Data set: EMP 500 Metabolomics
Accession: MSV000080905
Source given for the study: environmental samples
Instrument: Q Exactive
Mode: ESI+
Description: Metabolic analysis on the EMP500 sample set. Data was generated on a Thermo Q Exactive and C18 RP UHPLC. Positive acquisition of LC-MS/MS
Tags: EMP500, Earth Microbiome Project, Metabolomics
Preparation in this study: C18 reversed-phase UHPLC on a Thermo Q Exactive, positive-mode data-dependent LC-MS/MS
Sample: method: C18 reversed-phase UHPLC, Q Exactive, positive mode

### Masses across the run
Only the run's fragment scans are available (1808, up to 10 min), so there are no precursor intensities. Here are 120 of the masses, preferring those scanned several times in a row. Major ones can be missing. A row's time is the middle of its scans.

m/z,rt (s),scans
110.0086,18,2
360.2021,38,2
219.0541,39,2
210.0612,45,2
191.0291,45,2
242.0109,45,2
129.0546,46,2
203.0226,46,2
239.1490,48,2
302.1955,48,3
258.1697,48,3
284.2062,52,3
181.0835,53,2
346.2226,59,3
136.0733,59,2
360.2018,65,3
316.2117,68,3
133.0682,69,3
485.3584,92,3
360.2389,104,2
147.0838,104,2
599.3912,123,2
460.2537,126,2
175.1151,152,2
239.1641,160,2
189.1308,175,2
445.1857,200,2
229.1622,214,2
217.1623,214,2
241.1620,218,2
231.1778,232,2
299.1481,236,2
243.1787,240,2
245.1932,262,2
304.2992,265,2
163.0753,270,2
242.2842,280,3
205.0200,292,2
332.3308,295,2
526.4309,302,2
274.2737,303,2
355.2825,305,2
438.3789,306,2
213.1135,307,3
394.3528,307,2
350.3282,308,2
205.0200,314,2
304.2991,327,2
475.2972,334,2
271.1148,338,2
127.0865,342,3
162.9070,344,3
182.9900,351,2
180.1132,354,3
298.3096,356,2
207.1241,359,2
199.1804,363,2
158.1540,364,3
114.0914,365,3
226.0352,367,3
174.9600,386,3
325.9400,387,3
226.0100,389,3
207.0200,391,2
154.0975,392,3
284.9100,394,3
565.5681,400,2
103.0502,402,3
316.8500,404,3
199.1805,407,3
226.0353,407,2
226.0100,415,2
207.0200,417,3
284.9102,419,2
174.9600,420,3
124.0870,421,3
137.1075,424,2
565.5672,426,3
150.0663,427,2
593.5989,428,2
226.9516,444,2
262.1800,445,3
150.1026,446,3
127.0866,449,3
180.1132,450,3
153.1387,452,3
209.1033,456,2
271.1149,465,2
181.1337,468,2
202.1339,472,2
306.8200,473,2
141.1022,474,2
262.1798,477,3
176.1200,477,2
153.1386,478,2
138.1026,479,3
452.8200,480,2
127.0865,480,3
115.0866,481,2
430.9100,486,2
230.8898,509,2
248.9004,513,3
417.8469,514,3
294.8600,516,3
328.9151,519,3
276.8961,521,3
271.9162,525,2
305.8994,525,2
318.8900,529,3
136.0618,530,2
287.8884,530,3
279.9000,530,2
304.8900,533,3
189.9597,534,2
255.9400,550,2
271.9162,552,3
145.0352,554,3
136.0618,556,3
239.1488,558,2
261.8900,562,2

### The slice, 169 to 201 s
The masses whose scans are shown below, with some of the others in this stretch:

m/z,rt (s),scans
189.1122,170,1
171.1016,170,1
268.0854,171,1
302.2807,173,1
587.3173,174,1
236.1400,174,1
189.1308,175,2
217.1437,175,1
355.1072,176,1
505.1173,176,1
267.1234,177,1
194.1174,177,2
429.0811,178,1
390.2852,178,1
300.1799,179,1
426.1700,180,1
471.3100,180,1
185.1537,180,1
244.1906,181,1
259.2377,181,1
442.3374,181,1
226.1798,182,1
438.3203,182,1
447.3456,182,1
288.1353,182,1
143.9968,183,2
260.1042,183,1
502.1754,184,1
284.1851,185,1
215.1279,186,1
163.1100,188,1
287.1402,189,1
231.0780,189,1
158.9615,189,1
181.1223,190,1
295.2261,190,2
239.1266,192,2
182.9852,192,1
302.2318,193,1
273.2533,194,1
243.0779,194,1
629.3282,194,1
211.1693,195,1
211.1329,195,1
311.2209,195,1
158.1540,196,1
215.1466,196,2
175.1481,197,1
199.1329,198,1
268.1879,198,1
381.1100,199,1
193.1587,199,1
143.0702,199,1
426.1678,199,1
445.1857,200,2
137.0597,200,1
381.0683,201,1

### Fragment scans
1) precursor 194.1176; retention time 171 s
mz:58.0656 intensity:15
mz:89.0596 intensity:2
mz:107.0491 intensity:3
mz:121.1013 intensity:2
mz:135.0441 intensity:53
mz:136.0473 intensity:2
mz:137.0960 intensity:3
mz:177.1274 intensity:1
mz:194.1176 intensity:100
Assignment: Ion C11H16NO2+, likely [M]+ of C11H16NO2; structure open.
Peak formulas, by exact mass:
- m/z 58.0656 C3H8N+ (loss of C8H8O2)
- m/z 107.0491 C7H7O+ (loss of C4H9NO)
- m/z 121.1013 C9H13+ (loss of C2H3NO2)
- m/z 135.0441 C8H7O2+ (loss of C3H9N)
- m/z 137.0960 C9H13O+ (loss of C2H3NO)
- m/z 194.1176 precursor
Structure candidates for C11H16NO2 [M]+, most likely first:
- (4-carboxyphenyl)methyl-trimethylazanium, C[N+](C)(C)Cc1ccc(C(=O)O)cc1 57%
- (3-carboxyphenyl)methyl-trimethylazanium, C[N+](C)(C)Cc1cccc(C(=O)O)c1 6%
- something else 37%

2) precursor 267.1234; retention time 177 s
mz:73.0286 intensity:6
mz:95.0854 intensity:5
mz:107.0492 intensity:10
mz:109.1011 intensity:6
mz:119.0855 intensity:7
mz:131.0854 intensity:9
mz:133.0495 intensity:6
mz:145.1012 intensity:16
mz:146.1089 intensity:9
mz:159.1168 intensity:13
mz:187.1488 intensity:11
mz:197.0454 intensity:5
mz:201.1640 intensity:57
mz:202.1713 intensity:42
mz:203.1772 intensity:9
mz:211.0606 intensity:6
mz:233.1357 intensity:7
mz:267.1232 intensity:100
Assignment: Best ion formula, uncertain: C14H19O5+. A better scan would help confirm this.

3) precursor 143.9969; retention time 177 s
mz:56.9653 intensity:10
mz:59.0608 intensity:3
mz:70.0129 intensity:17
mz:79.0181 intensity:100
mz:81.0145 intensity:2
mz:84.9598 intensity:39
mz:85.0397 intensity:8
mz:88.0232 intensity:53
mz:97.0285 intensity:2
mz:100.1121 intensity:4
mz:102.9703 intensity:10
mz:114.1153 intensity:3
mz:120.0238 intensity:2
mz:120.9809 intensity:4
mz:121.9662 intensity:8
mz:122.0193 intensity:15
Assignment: Fragments with one fitting formula: 79.0181 C5H3O+.

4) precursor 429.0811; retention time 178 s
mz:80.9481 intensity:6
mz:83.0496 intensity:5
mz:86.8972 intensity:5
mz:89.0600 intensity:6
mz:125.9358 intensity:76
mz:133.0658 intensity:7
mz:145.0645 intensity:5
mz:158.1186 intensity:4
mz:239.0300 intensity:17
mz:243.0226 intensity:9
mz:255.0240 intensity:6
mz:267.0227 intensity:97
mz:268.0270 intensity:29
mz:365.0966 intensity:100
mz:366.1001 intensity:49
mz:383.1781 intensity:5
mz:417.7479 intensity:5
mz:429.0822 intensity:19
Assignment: Fragments with one fitting formula: 89.0600 C4H9O2+, 83.0496 C5H7O+.

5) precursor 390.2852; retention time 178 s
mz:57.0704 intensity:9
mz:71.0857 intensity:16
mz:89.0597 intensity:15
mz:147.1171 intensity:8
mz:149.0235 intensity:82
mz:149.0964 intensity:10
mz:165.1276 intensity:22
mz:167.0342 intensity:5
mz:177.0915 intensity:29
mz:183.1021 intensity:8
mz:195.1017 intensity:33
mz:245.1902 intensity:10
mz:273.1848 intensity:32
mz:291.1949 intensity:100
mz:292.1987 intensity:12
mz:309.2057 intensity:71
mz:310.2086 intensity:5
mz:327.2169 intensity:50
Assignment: Ion C20H40NO6+, likely [M+NH4]+ of C20H36O6; structure open.
Peak formulas, by exact mass:
- m/z 57.0704 C4H9+
- m/z 71.0857 C5H11+
- m/z 89.0597 C4H9O2+
- m/z 147.1171 C11H15+
- m/z 149.0235 C8H5O3+
- m/z 149.0964 C10H13O+
- m/z 165.1276 C11H17O+
- m/z 167.0342 C8H7O4+
- m/z 177.0915 C11H13O2+
- m/z 183.1021 C10H15O3+
- m/z 195.1017 C11H15O3+
- m/z 245.1902 C17H25O+
- m/z 273.1848 C18H25O2+
- m/z 291.1949 C18H27O3+
- m/z 309.2057 C18H29O4+
- m/z 327.2169 C18H31O5+

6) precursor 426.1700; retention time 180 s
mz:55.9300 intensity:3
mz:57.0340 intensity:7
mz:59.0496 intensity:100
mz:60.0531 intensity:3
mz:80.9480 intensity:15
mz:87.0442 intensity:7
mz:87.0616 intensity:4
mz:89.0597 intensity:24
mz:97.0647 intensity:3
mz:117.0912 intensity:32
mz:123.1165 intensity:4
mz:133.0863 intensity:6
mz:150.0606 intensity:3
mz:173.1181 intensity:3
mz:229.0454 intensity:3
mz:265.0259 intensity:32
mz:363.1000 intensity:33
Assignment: Tentative formulas, best first: C27H24NO4+ 0.73. Under C27H24NO4+: assigned product ions: 363.1000 C25H15O3+, 123.1165 C9H15+, 117.0912 C6H13O2+, 87.0442 C4H7O2+, 59.0496 C3H7O+, 57.0340 C3H5O+.

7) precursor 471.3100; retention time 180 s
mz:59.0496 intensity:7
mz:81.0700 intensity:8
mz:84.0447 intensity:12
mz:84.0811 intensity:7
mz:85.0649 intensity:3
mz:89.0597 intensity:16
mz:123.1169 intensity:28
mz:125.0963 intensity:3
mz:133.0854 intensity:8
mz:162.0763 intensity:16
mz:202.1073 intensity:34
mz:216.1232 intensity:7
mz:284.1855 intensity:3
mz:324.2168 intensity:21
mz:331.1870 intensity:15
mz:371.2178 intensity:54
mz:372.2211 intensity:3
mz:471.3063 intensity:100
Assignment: Best ion formula, uncertain: C24H43N2O7+.
Peak formulas, by exact mass:
- m/z 59.0496 C3H7O+
- m/z 81.0700 C6H9+
- m/z 84.0447 C4H6NO+
- m/z 84.0811 C5H10N+
- m/z 85.0649 C5H9O+
- m/z 123.1169 C9H15+
- m/z 125.0963 C8H13O+
- m/z 162.0763 C6H12NO4+
- m/z 202.1073 C9H16NO4+
- m/z 216.1232 C10H18NO4+
- m/z 284.1855 C15H26NO4+ (loss of C9H17NO3)
- m/z 324.2168 C18H30NO4+ (loss of C6H13NO3)
- m/z 331.1870 C15H27N2O6+ (loss of C9H16O)
- m/z 371.2178 C18H31N2O6+ (loss of C6H12O)
- m/z 471.3063 precursor

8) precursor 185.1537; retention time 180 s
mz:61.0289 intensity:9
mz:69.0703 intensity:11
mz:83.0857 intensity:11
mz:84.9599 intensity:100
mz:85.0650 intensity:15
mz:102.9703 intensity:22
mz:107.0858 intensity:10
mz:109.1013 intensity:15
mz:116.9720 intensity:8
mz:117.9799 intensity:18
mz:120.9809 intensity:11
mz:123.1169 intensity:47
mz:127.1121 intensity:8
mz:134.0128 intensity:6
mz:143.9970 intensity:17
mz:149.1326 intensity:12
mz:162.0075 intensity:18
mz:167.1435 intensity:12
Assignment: Ion C11H21O2+, likely [M+H]+ of C11H20O2; structure open. Some main peaks are unassigned, so the spectrum may be mixed.

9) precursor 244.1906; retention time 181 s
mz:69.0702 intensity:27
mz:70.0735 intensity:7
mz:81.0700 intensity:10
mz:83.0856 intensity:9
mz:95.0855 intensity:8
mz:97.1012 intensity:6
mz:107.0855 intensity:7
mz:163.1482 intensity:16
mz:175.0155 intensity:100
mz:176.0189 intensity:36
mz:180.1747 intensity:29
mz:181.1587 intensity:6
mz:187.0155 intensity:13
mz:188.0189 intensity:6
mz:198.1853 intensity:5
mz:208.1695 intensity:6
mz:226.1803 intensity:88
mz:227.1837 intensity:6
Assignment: Composition C13H26NO3+; not identified further.
Peak formulas, by exact mass:
- m/z 69.0702 C5H9+ (loss of C8H17NO3)
- m/z 81.0700 C6H9+ (loss of C7H17NO3)
- m/z 83.0856 C6H11+ (loss of C7H15NO3)
- m/z 95.0855 C7H11+ (loss of C6H15NO3)
- m/z 97.1012 C7H13+ (loss of C6H13NO3)
- m/z 107.0855 C8H11+
- m/z 163.1482 C12H19+
- m/z 180.1747 C12H22N+ (loss of CH2O2 + H2O)
- m/z 181.1587 C12H21O+ (loss of CH5NO2)
- m/z 198.1853 C12H24NO+ (loss of CH2O2)
- m/z 208.1695 C13H22NO+ (loss of 2 H2O)
- m/z 226.1803 C13H24NO2+ (loss of H2O)

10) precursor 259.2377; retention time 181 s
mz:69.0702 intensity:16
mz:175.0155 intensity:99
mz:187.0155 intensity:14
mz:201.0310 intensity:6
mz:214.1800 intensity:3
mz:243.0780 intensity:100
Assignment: Best ion formula, uncertain: C14H31N2O2+. A better scan would help confirm this. Some main peaks are unassigned, so the spectrum may be mixed.

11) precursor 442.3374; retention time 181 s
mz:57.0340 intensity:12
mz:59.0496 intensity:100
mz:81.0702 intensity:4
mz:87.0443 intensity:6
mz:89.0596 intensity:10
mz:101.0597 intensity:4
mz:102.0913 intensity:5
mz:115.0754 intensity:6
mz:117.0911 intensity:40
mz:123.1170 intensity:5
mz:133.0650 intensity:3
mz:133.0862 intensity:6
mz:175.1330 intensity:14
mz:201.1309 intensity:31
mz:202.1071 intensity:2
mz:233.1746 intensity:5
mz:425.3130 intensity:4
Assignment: [M+NH4]+ of C21H44O8, probably PPG (7), CC(O)COC(C)COC(C)COC(C)COC(C)COC(C)COC(C)CO. Class: Organooxygen compounds.
Peak formulas, by exact mass:
- m/z 57.0340 C3H5O+
- m/z 59.0496 C3H7O+
- m/z 87.0443 C4H7O2+
- m/z 89.0596 C4H9O2+ from *COC(C)CO
- m/z 115.0754 C6H11O2+
- m/z 117.0911 C6H13O2+
- m/z 123.1170 C9H15+
- m/z 133.0862 C6H13O3+
- m/z 175.1330 C9H19O3+
- m/z 233.1746 C12H25O4+
Structure candidates for C21H44O8 [M+NH4]+, most likely first:
- PPG (7), CC(O)COC(C)COC(C)COC(C)COC(C)COC(C)COC(C)CO 82%
- CC(O)COCC(C)OCC(C)OCC(C)OCC(C)OCC(C)OCC(C)O 3%
- something else 15%

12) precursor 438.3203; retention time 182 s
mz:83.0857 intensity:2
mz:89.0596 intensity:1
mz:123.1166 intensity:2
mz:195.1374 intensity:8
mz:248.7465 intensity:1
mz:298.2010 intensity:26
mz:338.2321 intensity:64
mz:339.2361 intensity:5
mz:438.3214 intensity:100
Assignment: Best ion formula, uncertain: C25H44NO5+. A better scan would help confirm this.
Peak formulas, by exact mass:
- m/z 195.1374 C12H19O2+
- m/z 298.2010 C16H28NO4+ (loss of C9H16O)
- m/z 338.2321 C19H32NO4+ (loss of C6H12O)
- m/z 438.3214 precursor

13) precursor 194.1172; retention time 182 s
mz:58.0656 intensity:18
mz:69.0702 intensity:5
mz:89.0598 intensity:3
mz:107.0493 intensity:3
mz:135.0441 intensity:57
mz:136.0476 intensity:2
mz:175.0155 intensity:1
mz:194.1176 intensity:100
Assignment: Ion C11H16NO2+, likely [M]+ of C11H16NO2; structure open.
Peak formulas, by exact mass:
- m/z 58.0656 C3H8N+ (loss of C8H8O2)
- m/z 69.0702 C5H9+ (loss of C6H7NO2)
- m/z 107.0493 C7H7O+ (loss of C4H9NO)
- m/z 135.0441 C8H7O2+ (loss of C3H9N)
- m/z 194.1176 precursor
Structure candidates for C11H16NO2 [M]+, most likely first:
- (4-carboxyphenyl)methyl-trimethylazanium, C[N+](C)(C)Cc1ccc(C(=O)O)cc1 57%
- (3-carboxyphenyl)methyl-trimethylazanium, C[N+](C)(C)Cc1cccc(C(=O)O)c1 6%
- something else 37%

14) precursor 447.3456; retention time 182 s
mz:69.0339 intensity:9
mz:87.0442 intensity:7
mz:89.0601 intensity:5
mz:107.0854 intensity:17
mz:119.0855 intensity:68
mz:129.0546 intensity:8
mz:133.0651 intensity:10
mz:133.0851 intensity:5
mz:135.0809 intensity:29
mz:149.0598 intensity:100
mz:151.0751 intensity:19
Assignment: Best ion formula, uncertain: C28H47O4+.
Peak formulas, by exact mass:
- m/z 69.0339 C4H5O+
- m/z 87.0442 C4H7O2+
- m/z 107.0854 C8H11+
- m/z 119.0855 C9H11+
- m/z 129.0546 C6H9O3+
- m/z 133.0651 C9H9O+
- m/z 135.0809 C9H11O+
- m/z 149.0598 C9H9O2+
- m/z 151.0751 C9H11O2+

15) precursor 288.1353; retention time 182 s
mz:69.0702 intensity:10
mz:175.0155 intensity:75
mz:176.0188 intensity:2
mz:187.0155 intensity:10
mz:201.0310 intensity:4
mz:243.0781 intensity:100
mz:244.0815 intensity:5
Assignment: Tentative formulas, best first: C13H23NO4P+ 0.09. Precursor loses C2H7N to 243.0781. Fragments with one fitting formula: 69.0702 C5H9+.

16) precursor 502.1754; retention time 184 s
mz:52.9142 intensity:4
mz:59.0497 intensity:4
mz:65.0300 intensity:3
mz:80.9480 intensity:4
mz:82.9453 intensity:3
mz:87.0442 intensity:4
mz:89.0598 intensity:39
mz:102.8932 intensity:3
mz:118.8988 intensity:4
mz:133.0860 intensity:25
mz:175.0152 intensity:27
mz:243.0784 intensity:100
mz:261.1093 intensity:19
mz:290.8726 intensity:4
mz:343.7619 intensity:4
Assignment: Best ion formula, uncertain: C22H34NO8P2+. Another ion of the same compound would help confirm this.
Peak formulas, by exact mass:
- m/z 59.0497 C3H7O+
- m/z 87.0442 C4H7O2+
- m/z 89.0598 C4H9O2+
- m/z 133.0860 C6H13O3+
- m/z 175.0152 C6H8O4P+
- m/z 243.0784 C11H16O4P+

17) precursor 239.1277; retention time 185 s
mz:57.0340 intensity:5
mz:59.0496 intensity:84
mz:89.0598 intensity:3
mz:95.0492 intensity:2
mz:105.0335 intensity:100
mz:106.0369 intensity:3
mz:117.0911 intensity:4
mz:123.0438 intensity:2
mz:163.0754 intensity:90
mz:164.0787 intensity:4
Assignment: Ion C13H19O4+, likely [M+H]+ of C13H18O4; structure open.
Peak formulas, by exact mass:
- m/z 57.0340 C3H5O+ (loss of C10H14O3)
- m/z 59.0496 C3H7O+ (loss of C10H12O3)
- m/z 105.0335 C7H5O+ (loss of C6H14O3)
- m/z 117.0911 C6H13O2+ (loss of C7H6O2)
- m/z 163.0754 C10H11O2+ (loss of C3H8O2)
Structure candidates for C13H18O4 [M+H]+, most likely first:
- 2-[2-(2-methoxyethoxy)ethoxy]-1-phenylethanone, COCCOCCOCC(=O)c1ccccc1 14%
- 1-(2-hydroxypropoxy)propan-2-yl benzoate, CC(O)COCC(C)OC(=O)c1ccccc1 9%
- something else 77%

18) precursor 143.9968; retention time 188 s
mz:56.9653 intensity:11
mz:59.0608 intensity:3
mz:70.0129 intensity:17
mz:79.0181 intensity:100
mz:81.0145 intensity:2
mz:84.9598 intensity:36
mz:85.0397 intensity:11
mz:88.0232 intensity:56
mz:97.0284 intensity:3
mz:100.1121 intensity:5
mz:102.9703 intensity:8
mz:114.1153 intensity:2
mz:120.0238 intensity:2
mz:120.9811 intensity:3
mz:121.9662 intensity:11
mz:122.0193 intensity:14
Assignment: Fragments with one fitting formula: 79.0181 C5H3O+.

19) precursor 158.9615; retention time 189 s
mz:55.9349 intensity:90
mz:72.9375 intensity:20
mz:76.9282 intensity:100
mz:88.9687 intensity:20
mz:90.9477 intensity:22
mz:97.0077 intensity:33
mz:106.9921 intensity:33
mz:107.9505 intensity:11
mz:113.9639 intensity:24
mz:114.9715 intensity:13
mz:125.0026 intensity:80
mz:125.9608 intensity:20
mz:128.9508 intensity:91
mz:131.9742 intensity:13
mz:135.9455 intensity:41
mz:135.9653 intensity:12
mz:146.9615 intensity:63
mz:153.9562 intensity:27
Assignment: Reads as salt cluster ion.

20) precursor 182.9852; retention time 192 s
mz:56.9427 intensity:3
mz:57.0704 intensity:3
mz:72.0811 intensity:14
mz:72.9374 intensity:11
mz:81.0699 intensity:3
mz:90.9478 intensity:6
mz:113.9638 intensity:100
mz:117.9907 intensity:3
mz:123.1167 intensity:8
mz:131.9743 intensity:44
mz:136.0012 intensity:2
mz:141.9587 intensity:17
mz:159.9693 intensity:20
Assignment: Reads as inorganic or metal-containing ion.

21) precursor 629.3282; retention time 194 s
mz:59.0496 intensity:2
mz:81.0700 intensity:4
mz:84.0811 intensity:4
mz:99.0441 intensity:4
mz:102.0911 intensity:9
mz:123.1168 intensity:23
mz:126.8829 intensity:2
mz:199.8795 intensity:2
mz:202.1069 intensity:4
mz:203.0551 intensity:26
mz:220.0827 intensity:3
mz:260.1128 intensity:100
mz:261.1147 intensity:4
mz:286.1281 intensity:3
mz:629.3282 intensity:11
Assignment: Best ion formula, uncertain: C30H49N2O12+.
Peak formulas, by exact mass:
- m/z 81.0700 C6H9+
- m/z 102.0911 C5H12NO+
- m/z 123.1168 C9H15+
- m/z 202.1069 C9H16NO4+
- m/z 203.0551 C8H11O6+
- m/z 260.1128 C11H18NO6+
- m/z 629.3282 precursor

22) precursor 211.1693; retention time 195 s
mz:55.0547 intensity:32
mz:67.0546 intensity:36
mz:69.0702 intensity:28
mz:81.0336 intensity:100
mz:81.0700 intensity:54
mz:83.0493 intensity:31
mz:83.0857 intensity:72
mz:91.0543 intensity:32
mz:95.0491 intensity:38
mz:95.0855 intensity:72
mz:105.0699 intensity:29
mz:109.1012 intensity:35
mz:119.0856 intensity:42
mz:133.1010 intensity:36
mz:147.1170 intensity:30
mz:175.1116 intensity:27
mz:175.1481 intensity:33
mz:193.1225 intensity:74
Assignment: Ion C13H23O2+, likely [M+H]+ of C13H22O2; structure open.
Peak formulas, by exact mass:
- m/z 55.0547 C4H7+ (loss of C9H16O2)
- m/z 67.0546 C5H7+ (loss of C8H16O2)
- m/z 69.0702 C5H9+ (loss of C8H14O2)
- m/z 81.0336 C5H5O+ (loss of C8H18O)
- m/z 81.0700 C6H9+ (loss of C7H14O2)
- m/z 83.0493 C5H7O+ (loss of C8H16O)
- m/z 83.0857 C6H11+ (loss of C7H12O2)
- m/z 91.0543 C7H7+
- m/z 95.0491 C6H7O+ (loss of C7H16O)
- m/z 95.0855 C7H11+ (loss of C6H12O2)
- m/z 105.0699 C8H9+
- m/z 109.1012 C8H13+ (loss of C5H10O2)
- m/z 133.1010 C10H13+
- m/z 147.1170 C11H15+
- m/z 175.1481 C13H19+ (loss of 2 H2O)

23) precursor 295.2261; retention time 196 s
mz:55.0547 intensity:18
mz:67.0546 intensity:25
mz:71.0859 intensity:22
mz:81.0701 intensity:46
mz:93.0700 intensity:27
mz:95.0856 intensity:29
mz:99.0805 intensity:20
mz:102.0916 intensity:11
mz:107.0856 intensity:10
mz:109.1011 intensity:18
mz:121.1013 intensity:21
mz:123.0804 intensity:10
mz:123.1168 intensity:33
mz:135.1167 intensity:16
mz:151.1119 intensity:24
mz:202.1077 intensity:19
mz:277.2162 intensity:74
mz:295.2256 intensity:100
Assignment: Composition C18H31O3+; not identified further.
Peak formulas, by exact mass:
- m/z 55.0547 C4H7+
- m/z 67.0546 C5H7+
- m/z 71.0859 C5H11+
- m/z 81.0701 C6H9+
- m/z 93.0700 C7H9+
- m/z 95.0856 C7H11+
- m/z 99.0805 C6H11O+ (loss of C12H20O2)
- m/z 107.0856 C8H11+ (loss of C10H20O3)
- m/z 109.1011 C8H13+ (loss of C10H18O3)
- m/z 121.1013 C9H13+ (loss of C9H18O3)
- m/z 123.0804 C8H11O+ (loss of C10H20O2)
- m/z 123.1168 C9H15+ (loss of C9H16O3)
- m/z 135.1167 C10H15+ (loss of C8H16O3)
- m/z 151.1119 C10H15O+ (loss of C8H16O2)
- m/z 277.2162 C18H29O2+ (loss of H2O)
- m/z 295.2256 precursor

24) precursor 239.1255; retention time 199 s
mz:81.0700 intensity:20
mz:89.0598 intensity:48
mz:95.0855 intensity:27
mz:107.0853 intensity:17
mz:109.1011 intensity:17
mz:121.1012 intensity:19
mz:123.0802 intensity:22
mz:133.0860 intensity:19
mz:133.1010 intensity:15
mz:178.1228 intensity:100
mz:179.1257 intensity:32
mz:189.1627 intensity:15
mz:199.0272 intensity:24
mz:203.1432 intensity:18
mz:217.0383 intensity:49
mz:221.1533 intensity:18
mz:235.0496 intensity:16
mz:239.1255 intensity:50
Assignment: Best ion formula, uncertain: C11H20NaO4+. This spectrum alone may not be enough to confirm it.

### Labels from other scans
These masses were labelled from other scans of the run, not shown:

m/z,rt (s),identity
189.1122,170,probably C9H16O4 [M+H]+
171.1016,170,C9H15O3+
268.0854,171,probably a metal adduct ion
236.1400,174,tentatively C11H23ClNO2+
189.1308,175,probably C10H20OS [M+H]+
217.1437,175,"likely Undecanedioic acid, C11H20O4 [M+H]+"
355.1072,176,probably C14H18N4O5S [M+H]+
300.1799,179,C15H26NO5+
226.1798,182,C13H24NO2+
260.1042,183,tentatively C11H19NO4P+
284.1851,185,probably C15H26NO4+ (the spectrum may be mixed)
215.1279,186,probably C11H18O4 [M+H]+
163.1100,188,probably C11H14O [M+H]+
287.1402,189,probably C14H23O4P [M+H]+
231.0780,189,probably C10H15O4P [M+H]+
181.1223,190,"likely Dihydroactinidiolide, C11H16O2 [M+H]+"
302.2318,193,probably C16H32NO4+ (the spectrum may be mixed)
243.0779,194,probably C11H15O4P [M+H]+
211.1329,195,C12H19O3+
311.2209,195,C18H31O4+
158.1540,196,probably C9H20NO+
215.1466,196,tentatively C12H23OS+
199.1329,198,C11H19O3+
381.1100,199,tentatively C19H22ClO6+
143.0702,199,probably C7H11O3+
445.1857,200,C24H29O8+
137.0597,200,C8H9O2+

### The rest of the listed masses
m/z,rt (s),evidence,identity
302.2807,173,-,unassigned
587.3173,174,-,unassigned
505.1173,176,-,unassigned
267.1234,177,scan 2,tentatively C14H19O5+
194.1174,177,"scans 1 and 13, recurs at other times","probably C11H16NO2 [M]+ (perhaps background, or a peak's tail)"
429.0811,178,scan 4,unassigned
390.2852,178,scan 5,probably C20H36O6 [M+NH4]+
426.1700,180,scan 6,unassigned
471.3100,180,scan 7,tentatively C24H43N2O7+
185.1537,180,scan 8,probably C11H20O2 [M+H]+ (the spectrum may be mixed)
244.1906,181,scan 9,C13H26NO3+
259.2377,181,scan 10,tentatively C14H31N2O2+ (the spectrum may be mixed)
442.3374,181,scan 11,"likely PPG (7), C21H44O8 [M+NH4]+, usually a lab contaminant"
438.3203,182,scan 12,tentatively C25H44NO5+
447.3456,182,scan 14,tentatively C28H47O4+
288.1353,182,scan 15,unassigned
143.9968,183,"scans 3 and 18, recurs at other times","unassigned (perhaps background, or a peak's tail)"
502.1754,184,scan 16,tentatively C22H34NO8P2+
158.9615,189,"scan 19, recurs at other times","probably a salt cluster ion (perhaps background, or a peak's tail)"
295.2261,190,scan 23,C18H31O3+
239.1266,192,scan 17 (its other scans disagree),probably C13H18O4 [M+H]+
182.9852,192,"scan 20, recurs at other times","probably an inorganic or metal-containing ion (perhaps background, or a peak's tail)"
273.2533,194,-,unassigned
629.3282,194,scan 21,tentatively C30H49N2O12+
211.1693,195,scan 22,probably C13H22O2 [M+H]+
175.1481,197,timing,probably [M+H-2H2O]+ of the molecule that gives 211.1693 (C13H22O2)
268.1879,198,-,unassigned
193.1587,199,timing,probably [M+H-H2O]+ of the molecule that gives 211.1693 (C13H22O2)
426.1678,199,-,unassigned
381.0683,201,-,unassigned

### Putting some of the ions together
- At 195 s, 3 masses probably come from one molecule, C13H22O2: 211.1693 [M+H]+, 193.1587 [M+H-H2O]+ and 175.1481 [M+H-2H2O]+.